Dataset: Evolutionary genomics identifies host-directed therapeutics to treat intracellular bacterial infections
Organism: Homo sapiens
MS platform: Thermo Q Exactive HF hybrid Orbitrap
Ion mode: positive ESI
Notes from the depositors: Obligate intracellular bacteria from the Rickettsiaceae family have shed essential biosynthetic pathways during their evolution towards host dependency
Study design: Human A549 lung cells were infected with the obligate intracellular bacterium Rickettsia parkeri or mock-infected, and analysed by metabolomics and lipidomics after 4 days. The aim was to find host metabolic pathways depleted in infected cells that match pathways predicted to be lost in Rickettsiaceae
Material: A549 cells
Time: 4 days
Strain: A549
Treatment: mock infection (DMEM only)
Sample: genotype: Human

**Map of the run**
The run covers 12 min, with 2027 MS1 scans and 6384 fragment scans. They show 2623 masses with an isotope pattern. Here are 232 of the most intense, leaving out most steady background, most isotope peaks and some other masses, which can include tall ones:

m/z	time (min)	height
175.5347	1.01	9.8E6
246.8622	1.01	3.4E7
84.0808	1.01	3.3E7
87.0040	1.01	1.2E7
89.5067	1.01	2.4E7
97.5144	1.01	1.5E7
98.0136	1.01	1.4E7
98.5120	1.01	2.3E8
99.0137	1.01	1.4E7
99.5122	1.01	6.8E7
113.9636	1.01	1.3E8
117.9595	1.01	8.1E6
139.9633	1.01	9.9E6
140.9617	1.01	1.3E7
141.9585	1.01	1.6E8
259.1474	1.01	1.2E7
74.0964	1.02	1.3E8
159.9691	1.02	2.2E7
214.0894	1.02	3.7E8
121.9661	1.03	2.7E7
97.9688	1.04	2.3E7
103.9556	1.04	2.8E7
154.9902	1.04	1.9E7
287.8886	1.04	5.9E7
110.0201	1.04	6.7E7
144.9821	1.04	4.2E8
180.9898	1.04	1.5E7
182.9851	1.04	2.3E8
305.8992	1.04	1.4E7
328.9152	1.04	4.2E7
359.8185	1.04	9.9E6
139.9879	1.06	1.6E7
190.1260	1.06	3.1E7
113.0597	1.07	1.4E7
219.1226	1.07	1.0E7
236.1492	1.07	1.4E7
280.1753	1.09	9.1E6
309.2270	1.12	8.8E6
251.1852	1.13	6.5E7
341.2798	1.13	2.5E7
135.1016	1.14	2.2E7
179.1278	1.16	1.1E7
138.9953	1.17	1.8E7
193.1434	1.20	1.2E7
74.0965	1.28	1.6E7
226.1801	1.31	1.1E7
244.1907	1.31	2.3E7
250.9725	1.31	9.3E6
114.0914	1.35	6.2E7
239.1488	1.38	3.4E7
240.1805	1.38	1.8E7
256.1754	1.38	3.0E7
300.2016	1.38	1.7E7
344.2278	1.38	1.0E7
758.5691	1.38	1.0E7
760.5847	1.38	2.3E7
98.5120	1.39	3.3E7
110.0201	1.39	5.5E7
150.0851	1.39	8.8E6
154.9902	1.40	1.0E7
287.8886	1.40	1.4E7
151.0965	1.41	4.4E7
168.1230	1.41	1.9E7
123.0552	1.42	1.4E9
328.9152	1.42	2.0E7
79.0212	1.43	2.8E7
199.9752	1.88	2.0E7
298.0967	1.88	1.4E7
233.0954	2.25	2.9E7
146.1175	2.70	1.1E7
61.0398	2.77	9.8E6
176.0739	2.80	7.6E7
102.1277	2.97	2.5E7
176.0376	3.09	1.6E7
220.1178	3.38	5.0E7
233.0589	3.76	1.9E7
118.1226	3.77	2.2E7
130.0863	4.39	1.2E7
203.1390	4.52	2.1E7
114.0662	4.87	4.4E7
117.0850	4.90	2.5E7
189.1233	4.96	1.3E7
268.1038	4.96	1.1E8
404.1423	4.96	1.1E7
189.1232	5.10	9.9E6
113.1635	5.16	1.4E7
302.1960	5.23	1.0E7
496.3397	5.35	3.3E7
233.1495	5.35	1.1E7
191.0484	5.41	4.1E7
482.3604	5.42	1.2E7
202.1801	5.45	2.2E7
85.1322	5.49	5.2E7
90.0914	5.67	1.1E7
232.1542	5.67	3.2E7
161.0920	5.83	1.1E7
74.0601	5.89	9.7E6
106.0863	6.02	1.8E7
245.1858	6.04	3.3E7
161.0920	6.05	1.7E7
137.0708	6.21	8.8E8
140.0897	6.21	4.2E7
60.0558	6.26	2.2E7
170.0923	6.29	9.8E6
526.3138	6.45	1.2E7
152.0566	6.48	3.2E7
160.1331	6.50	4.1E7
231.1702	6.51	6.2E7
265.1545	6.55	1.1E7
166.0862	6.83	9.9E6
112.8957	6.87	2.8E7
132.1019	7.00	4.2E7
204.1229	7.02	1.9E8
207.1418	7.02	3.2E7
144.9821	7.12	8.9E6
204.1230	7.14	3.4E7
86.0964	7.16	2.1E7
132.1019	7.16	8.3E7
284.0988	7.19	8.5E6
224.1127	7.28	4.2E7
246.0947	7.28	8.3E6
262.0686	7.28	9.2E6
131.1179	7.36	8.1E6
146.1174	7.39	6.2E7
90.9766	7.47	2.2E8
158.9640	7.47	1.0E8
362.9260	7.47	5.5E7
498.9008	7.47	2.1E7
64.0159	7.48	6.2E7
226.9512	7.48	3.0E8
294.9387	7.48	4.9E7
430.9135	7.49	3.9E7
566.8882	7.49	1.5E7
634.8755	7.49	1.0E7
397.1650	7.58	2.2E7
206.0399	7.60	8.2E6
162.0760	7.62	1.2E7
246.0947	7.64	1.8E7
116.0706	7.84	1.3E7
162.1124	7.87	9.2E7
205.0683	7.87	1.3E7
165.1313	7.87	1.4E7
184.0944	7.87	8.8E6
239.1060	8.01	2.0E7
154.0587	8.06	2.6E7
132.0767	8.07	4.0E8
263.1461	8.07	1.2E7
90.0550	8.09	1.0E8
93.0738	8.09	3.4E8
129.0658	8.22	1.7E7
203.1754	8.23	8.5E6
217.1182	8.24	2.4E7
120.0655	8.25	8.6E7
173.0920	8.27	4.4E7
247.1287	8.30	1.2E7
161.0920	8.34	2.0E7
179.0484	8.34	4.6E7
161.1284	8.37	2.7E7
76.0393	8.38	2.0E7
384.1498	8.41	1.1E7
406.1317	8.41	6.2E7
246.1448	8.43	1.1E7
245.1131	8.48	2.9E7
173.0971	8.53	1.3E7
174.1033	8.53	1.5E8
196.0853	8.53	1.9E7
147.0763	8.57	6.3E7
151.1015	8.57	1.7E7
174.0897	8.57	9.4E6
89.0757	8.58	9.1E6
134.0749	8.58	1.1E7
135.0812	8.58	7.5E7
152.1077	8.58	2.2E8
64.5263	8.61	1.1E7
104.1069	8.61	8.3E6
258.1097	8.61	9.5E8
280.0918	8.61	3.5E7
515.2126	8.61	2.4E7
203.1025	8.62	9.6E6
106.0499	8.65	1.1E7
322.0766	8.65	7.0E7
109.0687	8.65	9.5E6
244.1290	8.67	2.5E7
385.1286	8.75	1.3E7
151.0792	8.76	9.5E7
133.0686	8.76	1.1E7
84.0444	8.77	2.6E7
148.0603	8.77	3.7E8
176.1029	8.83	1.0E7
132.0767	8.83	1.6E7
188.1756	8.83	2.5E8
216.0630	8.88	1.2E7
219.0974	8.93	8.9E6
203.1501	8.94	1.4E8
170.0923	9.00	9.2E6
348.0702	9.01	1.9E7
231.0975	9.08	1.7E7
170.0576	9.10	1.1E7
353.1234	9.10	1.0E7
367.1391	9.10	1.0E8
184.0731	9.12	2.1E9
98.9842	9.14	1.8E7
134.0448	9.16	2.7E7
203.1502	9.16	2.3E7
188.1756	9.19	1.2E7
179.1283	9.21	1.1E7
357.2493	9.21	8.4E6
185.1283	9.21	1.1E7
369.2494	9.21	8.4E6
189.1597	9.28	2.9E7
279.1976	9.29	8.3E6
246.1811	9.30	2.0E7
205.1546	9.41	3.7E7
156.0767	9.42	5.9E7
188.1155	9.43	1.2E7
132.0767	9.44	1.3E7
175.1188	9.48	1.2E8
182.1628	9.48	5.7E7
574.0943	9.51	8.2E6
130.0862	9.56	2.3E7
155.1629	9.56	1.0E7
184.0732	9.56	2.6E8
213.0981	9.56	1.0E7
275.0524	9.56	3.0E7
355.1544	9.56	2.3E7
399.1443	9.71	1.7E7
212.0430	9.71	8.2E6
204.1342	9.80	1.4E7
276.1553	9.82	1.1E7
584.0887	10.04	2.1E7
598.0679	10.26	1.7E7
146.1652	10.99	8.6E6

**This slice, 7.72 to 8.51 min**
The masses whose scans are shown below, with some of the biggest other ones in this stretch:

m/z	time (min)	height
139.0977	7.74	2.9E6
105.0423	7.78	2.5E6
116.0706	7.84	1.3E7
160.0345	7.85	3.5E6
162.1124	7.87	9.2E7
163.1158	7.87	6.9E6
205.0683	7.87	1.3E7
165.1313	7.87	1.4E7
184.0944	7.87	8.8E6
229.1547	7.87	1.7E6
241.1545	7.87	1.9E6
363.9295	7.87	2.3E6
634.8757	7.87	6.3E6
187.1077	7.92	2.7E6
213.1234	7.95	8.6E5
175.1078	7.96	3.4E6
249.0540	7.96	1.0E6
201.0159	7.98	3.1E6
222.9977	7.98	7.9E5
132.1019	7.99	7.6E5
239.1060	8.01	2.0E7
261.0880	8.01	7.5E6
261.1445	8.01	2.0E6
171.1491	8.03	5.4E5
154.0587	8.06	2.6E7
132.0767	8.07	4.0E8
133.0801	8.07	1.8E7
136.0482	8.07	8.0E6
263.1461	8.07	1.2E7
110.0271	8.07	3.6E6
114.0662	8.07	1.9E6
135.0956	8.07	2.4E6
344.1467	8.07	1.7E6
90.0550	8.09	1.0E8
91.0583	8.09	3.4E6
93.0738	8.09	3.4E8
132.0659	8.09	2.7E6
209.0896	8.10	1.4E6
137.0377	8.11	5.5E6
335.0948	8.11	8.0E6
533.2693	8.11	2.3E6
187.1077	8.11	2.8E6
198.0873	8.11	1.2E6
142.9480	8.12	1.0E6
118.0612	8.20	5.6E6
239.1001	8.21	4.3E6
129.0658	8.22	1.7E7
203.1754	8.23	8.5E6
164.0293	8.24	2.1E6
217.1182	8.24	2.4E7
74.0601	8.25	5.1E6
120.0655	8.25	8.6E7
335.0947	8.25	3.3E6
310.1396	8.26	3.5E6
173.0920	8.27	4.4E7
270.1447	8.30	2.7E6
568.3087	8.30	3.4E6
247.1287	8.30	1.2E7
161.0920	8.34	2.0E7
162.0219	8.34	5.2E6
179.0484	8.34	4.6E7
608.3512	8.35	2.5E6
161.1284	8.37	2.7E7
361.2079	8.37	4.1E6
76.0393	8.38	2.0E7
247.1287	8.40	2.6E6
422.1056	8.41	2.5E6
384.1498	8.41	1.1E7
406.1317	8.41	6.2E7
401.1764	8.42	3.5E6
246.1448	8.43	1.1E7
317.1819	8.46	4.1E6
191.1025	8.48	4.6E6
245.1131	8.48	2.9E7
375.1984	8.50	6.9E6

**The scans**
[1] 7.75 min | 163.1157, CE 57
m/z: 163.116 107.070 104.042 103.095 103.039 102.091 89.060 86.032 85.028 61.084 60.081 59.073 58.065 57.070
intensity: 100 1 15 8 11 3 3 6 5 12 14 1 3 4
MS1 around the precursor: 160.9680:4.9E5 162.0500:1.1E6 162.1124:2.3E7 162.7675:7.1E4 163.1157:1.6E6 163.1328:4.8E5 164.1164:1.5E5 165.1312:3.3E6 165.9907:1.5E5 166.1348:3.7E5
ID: Ion formula C7H16NO3+; adduct and structure open. Class: Organonitrogen compounds. What was isolated is the M+1 isotope of that ion.

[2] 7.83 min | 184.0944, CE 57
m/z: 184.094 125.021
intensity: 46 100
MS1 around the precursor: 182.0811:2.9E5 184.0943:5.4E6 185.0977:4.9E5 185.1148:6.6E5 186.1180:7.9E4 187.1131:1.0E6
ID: Ion formula C7H15NNaO3+; adduct and structure open.
Assigned peaks: m/z 184.094 C7H15NNaO3+ (precursor); m/z 125.021 C4H6NaO3+ (loss of C3H9N)
Ranked candidates for C7H16NO3 [M+Na]+: Carnitine, C[N+](C)(C)CC(O)CC(=O)O (24%); not listed (76%)

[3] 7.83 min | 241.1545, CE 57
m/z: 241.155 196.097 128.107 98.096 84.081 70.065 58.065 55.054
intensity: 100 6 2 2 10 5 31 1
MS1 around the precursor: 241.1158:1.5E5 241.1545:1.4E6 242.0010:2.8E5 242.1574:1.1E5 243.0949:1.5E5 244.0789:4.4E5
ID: Ion formula C12H21N2O3+; adduct and structure open. Class: Carboxylic acids and derivatives.
Assigned peaks: m/z 241.155 C12H21N2O3+ (precursor); m/z 196.097 C10H14NO3+ (loss of C2H7N); m/z 128.107 C7H14NO+; m/z 98.096 C6H12N+; m/z 84.081 C5H10N+; m/z 70.065 C4H8N+; m/z 58.065 C3H8N+; m/z 55.054 C4H7+

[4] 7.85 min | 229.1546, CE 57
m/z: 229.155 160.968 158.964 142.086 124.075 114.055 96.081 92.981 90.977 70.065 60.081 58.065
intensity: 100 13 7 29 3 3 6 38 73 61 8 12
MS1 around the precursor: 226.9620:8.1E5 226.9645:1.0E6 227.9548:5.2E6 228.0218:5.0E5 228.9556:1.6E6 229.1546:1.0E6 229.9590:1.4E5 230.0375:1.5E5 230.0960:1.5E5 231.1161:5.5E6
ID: Ion formula probably C11H21N2O3+. This spectrum alone may not be enough to confirm it. The spectrum may be mixed.

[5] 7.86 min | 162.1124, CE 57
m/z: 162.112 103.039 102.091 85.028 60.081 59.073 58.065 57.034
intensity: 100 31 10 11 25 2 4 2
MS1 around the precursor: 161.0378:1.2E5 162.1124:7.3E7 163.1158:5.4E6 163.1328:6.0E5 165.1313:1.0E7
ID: Ion formula C7H16NO3+; adduct and structure open. Class: Organonitrogen compounds.
Assigned peaks: m/z 162.112 C7H16NO3+ (precursor); m/z 103.039 C4H7O3+ (loss of C3H9N); m/z 102.091 C5H12NO+ (loss of C2H4O2); m/z 85.028 C4H5O2+; m/z 60.081 C3H10N+; m/z 58.065 C3H8N+; m/z 57.034 C3H5O+

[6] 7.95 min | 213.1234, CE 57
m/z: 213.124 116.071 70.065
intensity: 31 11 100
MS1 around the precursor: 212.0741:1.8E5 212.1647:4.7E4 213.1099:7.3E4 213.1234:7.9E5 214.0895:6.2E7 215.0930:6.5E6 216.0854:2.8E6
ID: [M+H]+ of C10H16N2O3; a weak lead is Pro-Pro, O=C(O)C1CCCN1C(=O)C1CCCN1 or something close to it. Class: Carboxylic acids and derivatives.
Assigned peaks: m/z 213.124 C10H17N2O3+ (precursor); m/z 116.071 C5H10NO2+ (loss of C5H7NO); m/z 70.065 C4H8N+

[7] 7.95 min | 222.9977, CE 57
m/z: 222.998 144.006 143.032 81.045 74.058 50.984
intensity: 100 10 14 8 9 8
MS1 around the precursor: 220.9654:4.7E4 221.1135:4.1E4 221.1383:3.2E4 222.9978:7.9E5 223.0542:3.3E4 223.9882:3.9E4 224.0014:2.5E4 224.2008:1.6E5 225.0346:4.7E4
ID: Ion C4H9NaO7P+, likely [M+Na]+ of C4H9O7P; structure open.

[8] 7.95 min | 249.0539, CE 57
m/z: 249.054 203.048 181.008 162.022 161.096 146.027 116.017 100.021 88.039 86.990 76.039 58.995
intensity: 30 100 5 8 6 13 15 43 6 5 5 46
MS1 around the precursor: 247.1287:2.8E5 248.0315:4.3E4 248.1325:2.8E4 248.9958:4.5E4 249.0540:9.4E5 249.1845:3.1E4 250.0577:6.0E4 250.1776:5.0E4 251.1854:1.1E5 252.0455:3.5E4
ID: Ion C8H13N2O5S+, likely [M+H]+ of C8H12N2O5S; structure open. Class: Carboxylic acids and derivatives.
Assigned peaks: m/z 249.054 C8H13N2O5S+ (precursor); m/z 203.048 C7H11N2O3S+ (loss of CH2O2); m/z 162.022 C5H8NO3S+ (loss of C3H5NO2); m/z 146.027 C5H8NO2S+; m/z 116.017 C4H6NOS+; m/z 100.021 C4H6NS+; m/z 88.039 C3H6NO2+; m/z 86.990 C3H3OS+; m/z 76.039 C2H6NO2+; m/z 58.995 C2H3S+
Ranked candidates for C8H12N2O5S [M+H]+: CC1(C(=O)O)NC(C(=O)NCC(=O)O)CS1 (in silico) (17%); O=C(O)CNC(=O)C1CSCC(C(=O)O)N1 (in silico) (3%); not listed (80%)

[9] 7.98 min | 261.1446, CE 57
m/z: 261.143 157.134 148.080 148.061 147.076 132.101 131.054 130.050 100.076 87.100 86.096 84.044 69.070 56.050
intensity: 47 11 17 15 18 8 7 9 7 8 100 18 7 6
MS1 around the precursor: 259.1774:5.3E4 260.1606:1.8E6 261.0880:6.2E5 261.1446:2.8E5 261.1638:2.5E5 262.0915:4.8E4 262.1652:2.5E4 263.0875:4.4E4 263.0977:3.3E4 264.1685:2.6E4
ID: Likely Leu-Glu, CC(C)CC(N)C(=O)NC(CCC(=O)O)C(=O)O or a close isomer (C11H20N2O5, [M+H]+). Class: Carboxylic acids and derivatives. The spectrum may be mixed.
Assigned peaks: m/z 261.143 C11H21N2O5+ (precursor); m/z 157.134 C8H17N2O+; m/z 148.061 C5H10NO4+; m/z 147.076 C5H11N2O3+; m/z 132.101 C6H14NO2+; m/z 130.050 C5H8NO3+; m/z 100.076 C5H10NO+; m/z 86.096 C5H12N+; m/z 84.044 C4H6NO+; m/z 69.070 C5H9+; m/z 56.050 C3H6N+

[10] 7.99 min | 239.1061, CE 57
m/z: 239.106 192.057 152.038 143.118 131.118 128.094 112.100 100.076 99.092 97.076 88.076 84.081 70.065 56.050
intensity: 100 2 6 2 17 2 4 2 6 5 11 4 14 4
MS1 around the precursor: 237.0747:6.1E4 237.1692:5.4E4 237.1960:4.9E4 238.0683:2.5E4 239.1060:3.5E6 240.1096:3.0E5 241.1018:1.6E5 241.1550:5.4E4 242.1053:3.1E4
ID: C8H18N2O4S, seen as [M+H]+. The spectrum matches 4-(2-Hydroxyethyl)-1-piperazineethanesulfonic acid, O=S(=O)([O-])CCN1CC[NH+](CCO)CC1 (MSI level 2). Class: Diazinanes.
Assigned peaks: m/z 239.106 C8H19N2O4S+ (precursor); m/z 152.038 C4H10NO3S+ (loss of C4H9NO); m/z 143.118 C7H15N2O+ (loss of CH4O3S); m/z 131.118 C6H15N2O+; m/z 100.076 C5H10NO+; m/z 99.092 C5H11N2+; m/z 97.076 C5H9N2+; m/z 88.076 C4H10NO+; m/z 84.081 C5H10N+; m/z 70.065 C4H8N+

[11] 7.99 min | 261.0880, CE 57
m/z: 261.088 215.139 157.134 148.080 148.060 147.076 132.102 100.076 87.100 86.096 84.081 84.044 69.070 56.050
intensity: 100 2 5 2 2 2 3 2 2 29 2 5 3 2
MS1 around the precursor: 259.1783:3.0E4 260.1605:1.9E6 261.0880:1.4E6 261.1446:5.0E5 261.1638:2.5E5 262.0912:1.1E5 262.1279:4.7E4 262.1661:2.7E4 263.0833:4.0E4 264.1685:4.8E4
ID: Elutes with scan 10, and together they fit one molecule, C8H18N2O4S, as [M+H]+ there and [M+Na]+ here. Best structure, with high confidence: 4-(2-Hydroxyethyl)-1-piperazineethanesulfonic acid, O=S(=O)(O)CCN1CCN(CCO)CC1 (C8H18N2O4S, [M+Na]+). Class: Diazinanes.
Assigned peaks: m/z 261.088 C8H18N2NaO4S+ (precursor); m/z 157.134 C8H17N2O+; m/z 148.060 C5H10NO4+; m/z 147.076 C5H11N2O3+; m/z 132.102 C6H14NO2+; m/z 100.076 C5H10NO+; m/z 86.096 C5H12N+; m/z 84.081 C5H10N+; m/z 84.044 C4H6NO+; m/z 69.070 C5H9+; m/z 56.050 C3H6N+
Ranked candidates for C8H18N2O4S [M+Na]+: 4-(2-Hydroxyethyl)-1-piperazineethanesulfonic acid, O=S(=O)(O)CCN1CCN(CCO)CC1 (93%); not listed (7%)

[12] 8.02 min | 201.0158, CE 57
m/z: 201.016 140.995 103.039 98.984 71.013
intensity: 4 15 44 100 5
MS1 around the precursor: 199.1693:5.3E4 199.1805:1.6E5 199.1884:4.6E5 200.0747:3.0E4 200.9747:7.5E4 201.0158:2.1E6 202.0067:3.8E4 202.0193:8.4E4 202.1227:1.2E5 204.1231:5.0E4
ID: Appears at about the same time as scan 7, and the two masses fit one molecule, C4H9O7P, as [M+Na]+ there and [M+H]+ here. That would make the ion C4H10O7P+.
Assigned peaks: m/z 201.016 C4H10O7P+ (precursor); m/z 140.995 C2H6O5P+ (loss of C2H4O2); m/z 103.039 C4H7O3+ (loss of H3PO4); m/z 98.984 H4O4P+; m/z 71.013 C3H3O2+
Ranked candidates for C4H9O7P [M+H]+: COC(=O)C(O)COP(=O)(O)O (in silico) (20%); Erythrose 4-phosphate, O=CC(O)C(O)COP(=O)(O)O (8%); not listed (72%)

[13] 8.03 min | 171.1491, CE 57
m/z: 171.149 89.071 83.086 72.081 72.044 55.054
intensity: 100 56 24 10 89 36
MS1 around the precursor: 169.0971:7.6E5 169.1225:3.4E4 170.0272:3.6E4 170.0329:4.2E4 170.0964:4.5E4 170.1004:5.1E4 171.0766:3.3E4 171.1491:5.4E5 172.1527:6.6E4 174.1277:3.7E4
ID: Ion C9H19N2O+, likely [M+H]+ of C9H18N2O; structure open.
Assigned peaks: m/z 171.149 C9H19N2O+ (precursor); m/z 89.071 C3H9N2O+ (loss of C6H10); m/z 83.086 C6H11+ (loss of C3H8N2O); m/z 72.081 C4H10N+ (loss of C5H9NO); m/z 72.044 C3H6NO+ (loss of C6H13N); m/z 55.054 C4H7+
Ranked candidates for C9H18N2O [M+H]+: 3-Cyclohexyl-1,1-dimethylurea, CN(C)C(=O)NC1CCCCC1 (26%); not listed (74%)

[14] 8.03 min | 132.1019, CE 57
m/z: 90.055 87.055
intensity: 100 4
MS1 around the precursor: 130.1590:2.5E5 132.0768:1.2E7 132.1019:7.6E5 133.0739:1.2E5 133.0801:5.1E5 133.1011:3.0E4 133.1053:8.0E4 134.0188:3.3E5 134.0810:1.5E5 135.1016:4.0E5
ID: Ion formula C6H14NO2+; adduct and structure open. Class: Carboxylic acids and derivatives. Possibly formed in the source.
Assigned peaks: m/z 90.055 C3H8NO2+ (loss of C3H6)

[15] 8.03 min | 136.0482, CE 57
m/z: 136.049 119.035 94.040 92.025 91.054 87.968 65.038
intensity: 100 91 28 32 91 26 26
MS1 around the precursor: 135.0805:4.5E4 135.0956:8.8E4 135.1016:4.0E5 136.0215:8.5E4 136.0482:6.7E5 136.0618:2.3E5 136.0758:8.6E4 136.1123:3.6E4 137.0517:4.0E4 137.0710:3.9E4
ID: Ion formula C4H7N3NaO+; adduct and structure open. Another ion of the same compound would help confirm this.

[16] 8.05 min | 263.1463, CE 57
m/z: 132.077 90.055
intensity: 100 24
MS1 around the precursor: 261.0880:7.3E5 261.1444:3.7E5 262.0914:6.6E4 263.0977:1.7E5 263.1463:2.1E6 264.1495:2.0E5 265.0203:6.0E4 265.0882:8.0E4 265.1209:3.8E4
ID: Ion formula C8H19N6O4+; adduct and structure open. Class: Carboxylic acids and derivatives.
Assigned peaks: m/z 132.077 C4H10N3O2+; m/z 90.055 C3H8NO2+

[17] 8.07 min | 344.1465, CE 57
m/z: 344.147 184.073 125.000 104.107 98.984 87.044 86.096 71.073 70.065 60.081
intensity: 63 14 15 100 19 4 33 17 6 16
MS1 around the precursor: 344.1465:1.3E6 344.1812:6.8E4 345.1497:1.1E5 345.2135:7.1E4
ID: Tentatively the lipid LPC 4:0;O (C12H26NO8P, [M+H]+).
Assigned peaks: m/z 344.147 C12H27NO8P+ (precursor); m/z 184.073 C5H15NO4P+; m/z 125.000 C2H6O4P+; m/z 104.107 C5H14NO+; m/z 98.984 H4O4P+; m/z 87.044 C4H7O2+; m/z 86.096 C5H12N+; m/z 70.065 C4H8N+; m/z 60.081 C3H10N+

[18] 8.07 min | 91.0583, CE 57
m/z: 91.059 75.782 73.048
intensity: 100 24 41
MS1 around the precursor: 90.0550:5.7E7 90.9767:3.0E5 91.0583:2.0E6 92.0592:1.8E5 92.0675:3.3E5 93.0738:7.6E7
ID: Ion formula C3H8NO2+; adduct and structure open. What was isolated is the M+1 isotope of that ion.

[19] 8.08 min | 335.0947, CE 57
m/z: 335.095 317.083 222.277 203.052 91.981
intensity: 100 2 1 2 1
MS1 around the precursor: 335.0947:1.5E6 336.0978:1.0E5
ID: Ion formula C11H20NaO10+; adduct and structure open. A better scan would help confirm this.

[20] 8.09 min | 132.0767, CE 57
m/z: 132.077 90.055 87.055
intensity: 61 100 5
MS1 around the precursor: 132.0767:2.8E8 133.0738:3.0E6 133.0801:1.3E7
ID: Ion formula C4H10N3O2+; adduct and structure open. Class: Carboxylic acids and derivatives.
Assigned peaks: m/z 132.077 C4H10N3O2+ (precursor); m/z 90.055 C3H8NO2+ (loss of CH2N2); m/z 87.055 C3H7N2O+ (loss of CH3NO)

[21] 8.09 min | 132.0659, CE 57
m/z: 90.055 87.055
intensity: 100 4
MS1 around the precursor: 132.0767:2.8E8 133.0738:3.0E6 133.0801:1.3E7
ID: Ion C5H10NO3+, likely [M+H]+ of C5H9NO3; structure open. Class: Carboxylic acids and derivatives.
Assigned peaks: m/z 90.055 C3H8NO2+ (loss of C2H2O)
Ranked candidates for C5H9NO3 [M+H]+: N-acetylalanine, CC(=O)NC(C)C(=O)O (28%); not listed (72%)

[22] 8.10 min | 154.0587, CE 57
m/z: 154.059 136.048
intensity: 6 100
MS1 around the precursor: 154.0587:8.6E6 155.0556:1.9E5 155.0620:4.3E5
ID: Elutes with scan 20, and the two masses fit one molecule, C4H9N3O2, as [M+H]+ there and [M+Na]+ here. That would make the ion C4H9N3NaO2+.
Assigned peaks: m/z 154.059 C4H9N3NaO2+ (precursor); m/z 136.048 C4H7N3NaO+ (loss of H2O)
Ranked candidates for C4H9N3O2 [M+Na]+: Creatine, CN(CC(=O)O)C(=N)N (31%); not listed (69%)

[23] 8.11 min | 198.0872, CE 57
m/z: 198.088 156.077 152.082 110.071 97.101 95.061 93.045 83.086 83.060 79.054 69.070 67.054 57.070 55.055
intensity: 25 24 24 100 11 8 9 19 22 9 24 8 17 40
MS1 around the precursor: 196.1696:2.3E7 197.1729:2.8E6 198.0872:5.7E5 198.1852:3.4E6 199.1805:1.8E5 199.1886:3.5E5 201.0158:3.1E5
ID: [M+H]+ of C8H11N3O3, probably N-Acetylhistidine, CC(=O)NC(Cc1cnc[nH]1)C(=O)O. Class: Carboxylic acids and derivatives. The spectrum may be mixed.
Assigned peaks: m/z 198.088 C8H12N3O3+ (precursor); m/z 156.077 C6H10N3O2+ (loss of C2H2O); m/z 152.082 C7H10N3O+ (loss of CH2O2); m/z 110.071 C5H8N3+ histidine immonium; m/z 95.061 C5H7N2+; m/z 93.045 C5H5N2+; m/z 83.086 C6H11+; m/z 83.060 C4H7N2+; m/z 79.054 C6H7+; m/z 69.070 C5H9+; m/z 67.054 C5H7+; m/z 57.070 C4H9+; m/z 55.055 C4H7+
Ranked candidates for C8H11N3O3 [M+H]+: N-Acetylhistidine, CC(=O)NC(Cc1cnc[nH]1)C(=O)O (84%); not listed (16%)

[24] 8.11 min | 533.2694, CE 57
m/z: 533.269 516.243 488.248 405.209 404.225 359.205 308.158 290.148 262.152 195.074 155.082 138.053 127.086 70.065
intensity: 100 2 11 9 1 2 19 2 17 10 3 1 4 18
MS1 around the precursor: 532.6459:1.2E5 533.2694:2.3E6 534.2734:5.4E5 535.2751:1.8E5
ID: Ion C23H38N6NaO7+, likely [M+Na]+ of C23H38N6O7; structure open. Class: Polypeptides.
Assigned peaks: m/z 533.269 C23H38N6NaO7+ (precursor); m/z 516.243 C23H35N5NaO7+ (loss of NH3); m/z 488.248 C22H35N5NaO6+ (loss of CH3NO); m/z 405.209 C15H29N6O7+; m/z 359.205 C17H28N4NaO3+; m/z 308.158 C13H23N3NaO4+; m/z 290.148 C13H21N3NaO3+; m/z 262.152 C12H21N3NaO2+; m/z 195.074 C7H12N2NaO3+; m/z 155.082 C7H11N2O2+; m/z 138.053 C5H9NNaO2+; m/z 127.086 C6H11N2O+; m/z 70.065 C4H8N+

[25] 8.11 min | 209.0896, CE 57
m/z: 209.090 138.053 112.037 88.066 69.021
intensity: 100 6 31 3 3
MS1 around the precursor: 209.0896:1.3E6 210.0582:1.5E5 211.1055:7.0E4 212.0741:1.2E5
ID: Ion C8H14N2NaO3+, likely [M+Na]+ of C8H14N2O3; structure open.
Assigned peaks: m/z 209.090 C8H14N2NaO3+ (precursor); m/z 138.053 C5H9NNaO2+ (loss of C3H5NO); m/z 112.037 C3H7NNaO2+ (loss of C5H7NO)
Ranked candidates for C8H14N2O3 [M+Na]+: Alanyl-proline, CC(N)C(=O)N1CCCC1C(=O)O (30%); not listed (70%)

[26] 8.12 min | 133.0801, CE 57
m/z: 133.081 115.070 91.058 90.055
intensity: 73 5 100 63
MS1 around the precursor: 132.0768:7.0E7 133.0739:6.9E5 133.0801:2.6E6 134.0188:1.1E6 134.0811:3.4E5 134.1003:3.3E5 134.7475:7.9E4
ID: Ion formula C4H10N3O2+; adduct and structure open. What was isolated is the M+1 isotope of that ion.

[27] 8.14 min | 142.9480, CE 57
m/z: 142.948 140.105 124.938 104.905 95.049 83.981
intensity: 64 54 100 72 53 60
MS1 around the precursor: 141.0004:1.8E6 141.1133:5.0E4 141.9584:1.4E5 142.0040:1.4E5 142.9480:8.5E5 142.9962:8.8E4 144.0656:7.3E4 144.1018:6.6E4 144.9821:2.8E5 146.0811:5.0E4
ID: Reads as inorganic or metal-containing ion.

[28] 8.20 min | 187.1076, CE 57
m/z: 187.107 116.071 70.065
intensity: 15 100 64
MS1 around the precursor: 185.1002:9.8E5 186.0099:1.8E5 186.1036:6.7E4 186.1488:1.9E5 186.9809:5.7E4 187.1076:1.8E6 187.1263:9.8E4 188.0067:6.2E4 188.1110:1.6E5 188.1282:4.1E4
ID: Appears at about the same time as scan 25, and together they fit one molecule, C8H14N2O3, as [M+Na]+ there and [M+H]+ here. Likely Alanyl-proline, CC(N)C(=O)N1CCCC1C(=O)O or a close isomer (C8H14N2O3, [M+H]+). Class: Carboxylic acids and derivatives.
Assigned peaks: m/z 187.107 C8H15N2O3+ (precursor); m/z 116.071 C5H10NO2+ (loss of C3H5NO); m/z 70.065 C4H8N+

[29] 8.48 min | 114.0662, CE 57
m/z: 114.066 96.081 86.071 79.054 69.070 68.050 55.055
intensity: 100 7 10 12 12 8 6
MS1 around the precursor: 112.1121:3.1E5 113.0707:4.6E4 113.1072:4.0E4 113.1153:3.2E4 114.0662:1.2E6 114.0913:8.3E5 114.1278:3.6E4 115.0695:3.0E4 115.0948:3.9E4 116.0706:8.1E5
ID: Ion formula C4H8N3O+; adduct and structure open. A better scan would help confirm this.

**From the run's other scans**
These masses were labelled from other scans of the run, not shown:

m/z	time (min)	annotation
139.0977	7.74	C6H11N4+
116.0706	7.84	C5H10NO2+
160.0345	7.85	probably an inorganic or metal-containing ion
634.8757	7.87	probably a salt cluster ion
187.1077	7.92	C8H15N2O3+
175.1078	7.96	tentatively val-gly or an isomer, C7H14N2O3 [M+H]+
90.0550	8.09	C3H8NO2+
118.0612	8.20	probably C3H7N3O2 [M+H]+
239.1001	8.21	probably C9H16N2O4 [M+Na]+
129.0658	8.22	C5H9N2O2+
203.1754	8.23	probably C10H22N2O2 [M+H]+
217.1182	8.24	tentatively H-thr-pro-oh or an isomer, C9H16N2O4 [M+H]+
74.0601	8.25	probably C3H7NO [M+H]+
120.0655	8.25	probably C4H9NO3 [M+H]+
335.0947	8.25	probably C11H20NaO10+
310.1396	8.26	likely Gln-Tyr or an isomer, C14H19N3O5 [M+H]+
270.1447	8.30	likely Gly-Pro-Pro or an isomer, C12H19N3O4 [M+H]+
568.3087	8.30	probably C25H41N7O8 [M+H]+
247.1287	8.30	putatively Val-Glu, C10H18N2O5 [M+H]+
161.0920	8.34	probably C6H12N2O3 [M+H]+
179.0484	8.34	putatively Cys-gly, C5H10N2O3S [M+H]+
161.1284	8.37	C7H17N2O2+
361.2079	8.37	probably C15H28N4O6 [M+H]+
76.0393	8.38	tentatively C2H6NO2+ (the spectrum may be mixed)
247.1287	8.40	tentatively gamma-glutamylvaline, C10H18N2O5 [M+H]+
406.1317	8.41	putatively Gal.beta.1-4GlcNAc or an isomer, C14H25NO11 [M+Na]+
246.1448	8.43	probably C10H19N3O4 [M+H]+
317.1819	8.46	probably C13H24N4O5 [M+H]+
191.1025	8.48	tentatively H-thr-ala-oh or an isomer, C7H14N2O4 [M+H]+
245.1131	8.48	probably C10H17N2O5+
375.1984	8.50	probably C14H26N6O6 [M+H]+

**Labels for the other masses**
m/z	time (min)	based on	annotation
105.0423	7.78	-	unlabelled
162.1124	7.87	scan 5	C7H16NO3+
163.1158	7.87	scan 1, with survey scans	probably an isotope peak of 162.1124
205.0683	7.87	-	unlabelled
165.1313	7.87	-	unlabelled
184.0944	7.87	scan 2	C7H15NNaO3+
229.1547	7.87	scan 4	tentatively C11H21N2O3+ (the spectrum may be mixed)
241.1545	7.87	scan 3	C12H21N2O3+
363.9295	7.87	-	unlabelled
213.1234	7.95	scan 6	tentatively Pro-Pro or an isomer, C10H16N2O3 [M+H]+
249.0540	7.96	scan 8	probably C8H12N2O5S [M+H]+
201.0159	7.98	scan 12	probably C4H9O7P [M+H]+
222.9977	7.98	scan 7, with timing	probably [M+Na]+ of the molecule that gives 201.0159 (C4H9O7P)
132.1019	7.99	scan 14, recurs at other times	C6H14NO2+ (perhaps background, or a peak's tail)
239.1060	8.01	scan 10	putatively 4-(2-Hydroxyethyl)-1-piperazineethanesulfonic acid, C8H18N2O4S [M+H]+, usually a lab contaminant
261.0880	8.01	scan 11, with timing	probably [M+Na]+ of the molecule that gives 239.1060 (C8H18N2O4S), usually a lab contaminant
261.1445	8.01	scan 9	likely Leu-Glu or an isomer, C11H20N2O5 [M+H]+ (the spectrum may be mixed)
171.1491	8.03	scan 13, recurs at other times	probably C9H18N2O [M+H]+ (perhaps background, or a peak's tail)
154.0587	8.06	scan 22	probably C4H9N3O2 [M+Na]+
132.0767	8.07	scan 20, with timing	probably [M+H]+ of the molecule that gives 154.0587 (C4H9N3O2)
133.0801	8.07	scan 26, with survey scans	probably an isotope peak of 132.0767
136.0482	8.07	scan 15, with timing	C4H7N3NaO+, probably an in-source fragment of the molecule that gives 154.0587 (C4H9N3O2)
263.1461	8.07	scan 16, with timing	probably [2M+H]+ of the molecule that gives 154.0587 (C4H9N3O2)
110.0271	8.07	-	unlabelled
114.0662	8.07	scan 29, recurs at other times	probably C4H8N3O+ (perhaps background, or a peak's tail)
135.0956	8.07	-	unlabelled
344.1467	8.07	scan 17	tentatively LPC 4:0;O, C12H26NO8P [M+H]+
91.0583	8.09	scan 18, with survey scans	probably an isotope peak of 90.0550
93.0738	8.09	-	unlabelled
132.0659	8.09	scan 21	probably C5H9NO3 [M+H]+
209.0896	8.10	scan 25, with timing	probably [M+Na]+ of the molecule that gives 187.1077 (likely Alanyl-proline or an isomer)
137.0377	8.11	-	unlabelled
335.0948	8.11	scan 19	probably C11H20NaO10+
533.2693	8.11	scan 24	probably C23H38N6O7 [M+Na]+
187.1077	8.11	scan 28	likely Alanyl-proline or an isomer, C8H14N2O3 [M+H]+
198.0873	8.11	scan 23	likely N-Acetylhistidine, C8H11N3O3 [M+H]+ (the spectrum may be mixed)
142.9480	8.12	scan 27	probably an inorganic or metal-containing ion
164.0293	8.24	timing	probably [M+2Na-H]+ of the molecule that gives 120.0655 (C4H9NO3)
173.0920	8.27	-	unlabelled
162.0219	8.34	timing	probably [M+H-NH3]+ of the molecule that gives 179.0484 (putatively Cys-gly)
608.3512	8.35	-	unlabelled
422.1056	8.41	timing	probably [M+K]+ of the molecule that gives 406.1317 (putatively Gal.beta.1-4GlcNAc or an isomer)
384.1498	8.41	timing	probably [M+H]+ of the molecule that gives 406.1317 (putatively Gal.beta.1-4GlcNAc or an isomer)
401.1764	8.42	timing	probably [M+NH4]+ of the molecule that gives 406.1317 (putatively Gal.beta.1-4GlcNAc or an isomer)

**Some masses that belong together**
- At 7.98 min, 2 masses probably come from one molecule, C4H9O7P: 201.0159 [M+H]+ and 222.9977 [M+Na]+.
- At 8.01 min, 2 masses probably come from one molecule, putatively 4-(2-Hydroxyethyl)-1-piperazineethanesulfonic acid (C8H18N2O4S), usually a lab contaminant: 239.1060 [M+H]+ and 261.0880 [M+Na]+.
- At 8.06 min, 4 masses probably come from one molecule, C4H9N3O2: 154.0587 [M+Na]+, 132.0767 [M+H]+, 263.1461 [2M+H]+ and 136.0482 fragment.
- At 8.11 min, 2 masses probably come from one molecule, likely Alanyl-proline or an isomer (C8H14N2O3): 187.1077 [M+H]+ and 209.0896 [M+Na]+.
- At 8.25 min, 2 masses probably come from one molecule, C4H9NO3: 120.0655 [M+H]+ and 164.0293 [M+2Na-H]+.
- At 8.34 min, 2 masses probably come from one molecule, putatively Cys-gly (C5H10N2O3S): 179.0484 [M+H]+ and 162.0219 [M+H-NH3]+.
- At 8.41 min, 4 masses probably come from one molecule, putatively Gal.beta.1-4GlcNAc or an isomer (C14H25NO11): 406.1317 [M+Na]+, 384.1498 [M+H]+, 401.1764 [M+NH4]+ and 422.1056 [M+K]+.